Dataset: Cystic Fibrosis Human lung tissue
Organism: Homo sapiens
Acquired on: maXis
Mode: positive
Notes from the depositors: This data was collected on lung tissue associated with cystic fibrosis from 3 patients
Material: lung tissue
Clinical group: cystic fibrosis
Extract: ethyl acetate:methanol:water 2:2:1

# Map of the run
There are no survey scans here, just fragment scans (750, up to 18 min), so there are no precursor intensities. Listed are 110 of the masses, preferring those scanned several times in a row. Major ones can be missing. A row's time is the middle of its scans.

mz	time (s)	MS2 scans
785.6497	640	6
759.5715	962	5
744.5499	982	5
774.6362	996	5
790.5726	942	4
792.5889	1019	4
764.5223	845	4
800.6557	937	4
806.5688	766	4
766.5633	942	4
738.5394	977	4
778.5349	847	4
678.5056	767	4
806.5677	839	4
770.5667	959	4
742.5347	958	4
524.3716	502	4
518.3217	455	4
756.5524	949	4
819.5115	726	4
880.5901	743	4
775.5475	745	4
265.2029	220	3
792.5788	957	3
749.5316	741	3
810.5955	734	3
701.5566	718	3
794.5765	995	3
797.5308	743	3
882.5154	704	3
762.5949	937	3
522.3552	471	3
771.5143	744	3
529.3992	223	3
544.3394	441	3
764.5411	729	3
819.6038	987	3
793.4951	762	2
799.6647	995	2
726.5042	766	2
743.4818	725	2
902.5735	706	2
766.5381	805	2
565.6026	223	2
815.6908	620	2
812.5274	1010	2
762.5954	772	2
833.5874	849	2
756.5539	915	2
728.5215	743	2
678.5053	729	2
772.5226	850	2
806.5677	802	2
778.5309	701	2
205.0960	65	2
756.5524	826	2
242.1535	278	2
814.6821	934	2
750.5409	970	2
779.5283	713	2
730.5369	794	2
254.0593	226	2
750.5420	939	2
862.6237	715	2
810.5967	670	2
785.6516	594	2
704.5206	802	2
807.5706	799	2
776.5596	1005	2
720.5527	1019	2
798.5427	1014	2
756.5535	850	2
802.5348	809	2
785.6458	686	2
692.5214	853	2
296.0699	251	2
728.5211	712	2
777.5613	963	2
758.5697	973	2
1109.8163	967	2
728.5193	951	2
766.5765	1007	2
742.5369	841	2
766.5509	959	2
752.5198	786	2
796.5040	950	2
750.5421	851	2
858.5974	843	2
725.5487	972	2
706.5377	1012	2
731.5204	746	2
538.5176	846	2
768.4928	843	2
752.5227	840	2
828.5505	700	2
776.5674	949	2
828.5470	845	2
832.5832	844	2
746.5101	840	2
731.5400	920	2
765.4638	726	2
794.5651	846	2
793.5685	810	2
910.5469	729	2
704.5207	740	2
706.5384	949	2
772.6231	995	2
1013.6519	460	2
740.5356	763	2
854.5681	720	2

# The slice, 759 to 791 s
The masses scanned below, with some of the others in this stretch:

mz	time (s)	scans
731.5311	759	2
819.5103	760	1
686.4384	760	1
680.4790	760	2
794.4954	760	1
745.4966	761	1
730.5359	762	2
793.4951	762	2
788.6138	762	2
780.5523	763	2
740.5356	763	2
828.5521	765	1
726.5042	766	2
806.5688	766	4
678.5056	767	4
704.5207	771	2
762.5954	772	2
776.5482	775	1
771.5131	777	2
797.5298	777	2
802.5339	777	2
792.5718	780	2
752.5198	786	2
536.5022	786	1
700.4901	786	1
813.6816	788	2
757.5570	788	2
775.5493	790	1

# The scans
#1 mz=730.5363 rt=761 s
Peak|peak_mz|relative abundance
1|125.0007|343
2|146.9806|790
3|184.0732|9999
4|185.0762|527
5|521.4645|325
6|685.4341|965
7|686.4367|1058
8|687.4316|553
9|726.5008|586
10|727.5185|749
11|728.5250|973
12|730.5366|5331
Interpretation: Ion C40H77NO8P+, likely [M+H]+ of C40H76NO8P; structure open. Class: Glycerophospholipids.

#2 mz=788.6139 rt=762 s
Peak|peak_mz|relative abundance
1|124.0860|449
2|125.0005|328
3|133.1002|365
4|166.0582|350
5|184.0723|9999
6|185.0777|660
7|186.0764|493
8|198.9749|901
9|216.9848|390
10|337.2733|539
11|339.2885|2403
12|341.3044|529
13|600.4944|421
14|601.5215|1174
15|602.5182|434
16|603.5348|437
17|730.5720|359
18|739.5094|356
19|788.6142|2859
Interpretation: phosphatidylcholine; PC 36:1; C44H86NO8P; [M+H]+. Sum composition; the individual chains are not resolved.
Peak assignments: 788.6142 C44H87NO8P+ precursor | 603.5348 C39H71O4+ | 341.3044 C21H41O3+ | 339.2885 C21H39O3+ | 337.2733 C21H37O3+

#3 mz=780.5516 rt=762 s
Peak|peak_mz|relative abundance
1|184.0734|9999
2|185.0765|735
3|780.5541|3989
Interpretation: PC 36:5, C44H78NO8P, [M+H]+; phosphatidylcholine by its class-specific fragments. Only the total of carbons and double bonds is known.

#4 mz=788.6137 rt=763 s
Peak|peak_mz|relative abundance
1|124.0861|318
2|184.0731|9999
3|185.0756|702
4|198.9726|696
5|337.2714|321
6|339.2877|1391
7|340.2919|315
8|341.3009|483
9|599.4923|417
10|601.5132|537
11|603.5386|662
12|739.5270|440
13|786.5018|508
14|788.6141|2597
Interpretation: Fragments are those of a phosphatidylcholine. Mass fits PC 36:1, C44H86NO8P, as [M+H]+.
Peak assignments: 788.6141 C44H87NO8P+ precursor | 339.2877 C21H39O3+

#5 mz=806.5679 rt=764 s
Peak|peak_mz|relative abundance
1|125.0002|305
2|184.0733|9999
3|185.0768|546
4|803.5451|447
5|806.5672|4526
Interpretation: Ion C46H81NO8P+, likely [M+H]+ of C46H80NO8P; structure open. Class: Glycerophospholipids.

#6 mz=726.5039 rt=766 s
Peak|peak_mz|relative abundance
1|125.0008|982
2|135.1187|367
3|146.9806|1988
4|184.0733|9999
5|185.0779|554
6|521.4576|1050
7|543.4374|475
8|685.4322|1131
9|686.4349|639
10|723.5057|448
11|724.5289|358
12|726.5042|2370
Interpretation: The ion is C38H74NNaO8P+. Class: Glycerophospholipids. This ion alone may not settle the call.

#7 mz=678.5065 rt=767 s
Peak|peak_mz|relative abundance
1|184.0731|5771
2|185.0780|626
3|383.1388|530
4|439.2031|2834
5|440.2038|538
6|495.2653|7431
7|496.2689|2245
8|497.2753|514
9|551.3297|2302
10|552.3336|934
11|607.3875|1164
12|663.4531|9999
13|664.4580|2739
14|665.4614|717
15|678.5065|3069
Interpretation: PC 28:0, C36H72NO8P, [M+H]+; phosphatidylcholine by its class-specific fragments.

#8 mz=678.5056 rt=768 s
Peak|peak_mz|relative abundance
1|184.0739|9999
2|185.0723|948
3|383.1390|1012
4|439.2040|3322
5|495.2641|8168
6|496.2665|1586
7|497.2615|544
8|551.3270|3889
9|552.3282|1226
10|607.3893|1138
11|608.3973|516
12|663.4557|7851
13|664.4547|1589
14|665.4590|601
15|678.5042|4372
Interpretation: Level 3: PC 28:0 | C36H72NO8P | [M+H]+.

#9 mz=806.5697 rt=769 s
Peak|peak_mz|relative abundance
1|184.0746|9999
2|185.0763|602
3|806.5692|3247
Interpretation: [M+H]+ of PC 38:6, C46H80NO8P (rule-based lipid annotation).

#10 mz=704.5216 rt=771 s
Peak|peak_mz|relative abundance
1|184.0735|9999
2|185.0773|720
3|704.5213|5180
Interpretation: Ion C38H75NO8P+, likely [M+H]+ of C38H74NO8P; structure open. Class: Glycerophospholipids.

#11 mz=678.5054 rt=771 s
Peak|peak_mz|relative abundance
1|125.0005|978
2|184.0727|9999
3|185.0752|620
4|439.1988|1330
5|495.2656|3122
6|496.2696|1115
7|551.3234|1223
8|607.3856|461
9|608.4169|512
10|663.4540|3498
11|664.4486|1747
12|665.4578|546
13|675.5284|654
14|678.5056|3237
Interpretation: Fragments are those of a phosphatidylcholine. Mass fits PC 28:0, C36H72NO8P, as [M+H]+. Only the total of carbons and double bonds is known.

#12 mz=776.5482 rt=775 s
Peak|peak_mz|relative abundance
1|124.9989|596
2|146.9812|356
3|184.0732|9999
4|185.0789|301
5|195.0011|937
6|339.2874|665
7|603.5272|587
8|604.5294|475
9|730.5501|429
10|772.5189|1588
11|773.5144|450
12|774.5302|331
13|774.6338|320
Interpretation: A weak lead: PS 35:1, C41H78NO10P, [M+H]+. This scan alone may not settle the call.
Peak assignments: 604.5294 C38H70NO4+ | 339.2874 C21H39O3+

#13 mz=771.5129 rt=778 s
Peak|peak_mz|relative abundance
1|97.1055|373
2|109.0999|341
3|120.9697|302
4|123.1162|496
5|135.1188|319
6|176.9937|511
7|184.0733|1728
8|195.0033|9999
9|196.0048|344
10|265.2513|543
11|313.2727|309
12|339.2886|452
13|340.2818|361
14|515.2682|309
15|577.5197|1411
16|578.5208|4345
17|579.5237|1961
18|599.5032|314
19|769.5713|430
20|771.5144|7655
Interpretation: Ion formula probably C40H77NaO10P+.
Peak assignments: 771.5144 C40H77NaO10P+ precursor | 195.0033 C3H9NaO6P+ | 123.1162 C9H15+

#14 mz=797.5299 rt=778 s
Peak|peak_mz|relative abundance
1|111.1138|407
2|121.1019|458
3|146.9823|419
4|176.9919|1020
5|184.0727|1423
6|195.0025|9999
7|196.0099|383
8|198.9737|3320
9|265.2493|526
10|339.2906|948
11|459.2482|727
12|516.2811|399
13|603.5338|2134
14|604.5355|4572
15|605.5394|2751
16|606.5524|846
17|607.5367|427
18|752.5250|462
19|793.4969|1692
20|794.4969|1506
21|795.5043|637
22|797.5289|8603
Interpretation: Ion C42H79NaO10P+, likely [M+Na]+ of C42H79O10P; structure open. Class: Glycerophospholipids.
Peak assignments: 797.5289 C42H79NaO10P+ precursor | 339.2906 C21H39O3+ | 265.2493 C16H34NaO+ | 195.0025 C3H9NaO6P+ | 176.9919 C3H7NaO5P+ | 121.1019 C9H13+

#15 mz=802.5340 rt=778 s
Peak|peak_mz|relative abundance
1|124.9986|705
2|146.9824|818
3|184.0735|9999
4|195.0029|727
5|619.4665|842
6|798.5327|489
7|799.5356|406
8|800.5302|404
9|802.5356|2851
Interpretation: The ion is C44H78NNaO8P+. Class: Glycerophospholipids. This scan alone may not settle the call.
Peak assignments: 195.0029 C3H9NaO6P+

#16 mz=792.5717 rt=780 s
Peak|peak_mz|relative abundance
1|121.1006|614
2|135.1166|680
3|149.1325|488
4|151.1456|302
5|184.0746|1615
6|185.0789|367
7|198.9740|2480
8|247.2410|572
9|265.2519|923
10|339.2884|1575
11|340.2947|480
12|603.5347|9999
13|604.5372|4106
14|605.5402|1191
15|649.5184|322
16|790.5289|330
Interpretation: Elutes with scan 14, and together they fit one molecule, C42H79O10P, as [M+Na]+ there and [M+NH4]+ here. The ion is then C42H83NO10P+.
Peak assignments: 603.5347 C39H71O4+ | 339.2884 C21H39O3+ | 265.2519 C18H33O+ | 247.2410 C18H31+ | 149.1325 C11H17+ | 135.1166 C10H15+ | 121.1006 C9H13+

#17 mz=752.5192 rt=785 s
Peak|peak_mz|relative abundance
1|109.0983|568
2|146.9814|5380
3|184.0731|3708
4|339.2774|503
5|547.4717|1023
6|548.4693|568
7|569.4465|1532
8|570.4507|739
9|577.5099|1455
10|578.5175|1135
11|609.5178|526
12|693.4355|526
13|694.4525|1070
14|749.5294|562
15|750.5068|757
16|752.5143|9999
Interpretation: Ranked ion formulas (unconfirmed): C40H76NNaO8P+, score 0.39.

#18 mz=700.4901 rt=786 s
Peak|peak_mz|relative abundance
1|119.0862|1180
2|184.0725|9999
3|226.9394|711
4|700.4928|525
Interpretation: Ion C38H71NO8P+, likely [M+H]+ of C38H70NO8P; structure open. Class: Glycerophospholipids.
Peak assignments: 700.4928 C38H71NO8P+ precursor | 119.0862 C9H11+

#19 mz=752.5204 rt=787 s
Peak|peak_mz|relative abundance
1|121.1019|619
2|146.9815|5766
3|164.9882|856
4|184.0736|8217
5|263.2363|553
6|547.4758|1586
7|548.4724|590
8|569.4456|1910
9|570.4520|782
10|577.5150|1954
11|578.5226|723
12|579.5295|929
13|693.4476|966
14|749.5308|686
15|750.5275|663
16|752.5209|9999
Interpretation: The ion is C40H76NNaO8P+. Class: Glycerophospholipids.
Peak assignments: 752.5209 C40H76NNaO8P+ precursor | 693.4476 C37H67NaO8P+ (C3H9N lost) | 121.1019 C9H13+

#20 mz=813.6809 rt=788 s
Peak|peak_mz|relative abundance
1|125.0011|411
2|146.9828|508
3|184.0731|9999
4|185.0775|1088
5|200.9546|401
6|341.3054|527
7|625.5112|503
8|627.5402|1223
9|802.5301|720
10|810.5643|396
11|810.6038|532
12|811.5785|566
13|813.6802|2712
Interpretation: [M+H]+ of SM 42:2;O2, C47H93N2O6P.
Peak assignments: 813.6802 C47H94N2O6P+ precursor | 341.3054 C21H41O3+

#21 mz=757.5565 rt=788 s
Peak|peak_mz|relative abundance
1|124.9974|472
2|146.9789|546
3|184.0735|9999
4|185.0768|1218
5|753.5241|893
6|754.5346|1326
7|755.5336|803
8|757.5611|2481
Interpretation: A weak lead: PC 34:3, C42H78NO8P, [M+H]+. What was isolated is the M+1 isotope of that ion.

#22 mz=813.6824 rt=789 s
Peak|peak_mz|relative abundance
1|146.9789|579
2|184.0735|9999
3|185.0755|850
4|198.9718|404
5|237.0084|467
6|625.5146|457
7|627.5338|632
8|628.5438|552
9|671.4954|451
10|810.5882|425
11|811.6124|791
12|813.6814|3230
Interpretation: Ion C47H94N2O6P+, likely [M+H]+ of C47H93N2O6P; structure open. Class: Sphingolipids.
Peak assignments: 813.6814 C47H94N2O6P+ precursor | 628.5438 C37H75NO4P+

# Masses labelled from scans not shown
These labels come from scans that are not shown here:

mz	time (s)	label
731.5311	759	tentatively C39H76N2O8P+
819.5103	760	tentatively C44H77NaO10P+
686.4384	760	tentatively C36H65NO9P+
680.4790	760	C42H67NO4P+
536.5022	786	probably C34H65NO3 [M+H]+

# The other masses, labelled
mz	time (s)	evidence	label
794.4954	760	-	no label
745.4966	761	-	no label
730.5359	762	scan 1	probably C40H76NO8P [M+H]+
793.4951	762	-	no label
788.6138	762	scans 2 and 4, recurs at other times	PC 36:1, C44H86NO8P [M+H]+ (perhaps background, or a peak's tail)
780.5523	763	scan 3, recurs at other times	PC 36:5, C44H78NO8P [M+H]+ (perhaps background, or a peak's tail)
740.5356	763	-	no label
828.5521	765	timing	probably [M+Na]+ of the molecule that gives 806.5688 (PC 38:6)
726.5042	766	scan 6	probably C38H74NNaO8P+
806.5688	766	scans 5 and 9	PC 38:6, C46H80NO8P [M+H]+
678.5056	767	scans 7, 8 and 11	PC 28:0, C36H72NO8P [M+H]+
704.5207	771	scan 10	probably C38H74NO8P [M+H]+
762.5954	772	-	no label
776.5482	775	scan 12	tentatively PS 35:1, C41H78NO10P [M+H]+
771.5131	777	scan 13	tentatively C40H77NaO10P+
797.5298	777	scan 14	probably C42H79O10P [M+Na]+
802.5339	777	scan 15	probably C44H78NNaO8P+
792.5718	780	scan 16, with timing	probably [M+NH4]+ of the molecule that gives 797.5298 (C42H79O10P)
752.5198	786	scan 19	C40H76NNaO8P+
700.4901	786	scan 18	probably C38H70NO8P [M+H]+
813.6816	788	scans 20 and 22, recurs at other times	SM 42:2;O2, C47H93N2O6P [M+H]+ (perhaps background, or a peak's tail)
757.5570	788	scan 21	perhaps an isotope peak of C42H79NO8P+
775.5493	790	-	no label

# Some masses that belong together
- At 766 s, 2 masses probably come from one molecule, PC 38:6 (C46H80NO8P): 806.5688 [M+H]+ and 828.5521 [M+Na]+.
- At 777 s, 2 masses probably come from one molecule, C42H79O10P: 797.5298 [M+Na]+ and 792.5718 [M+NH4]+.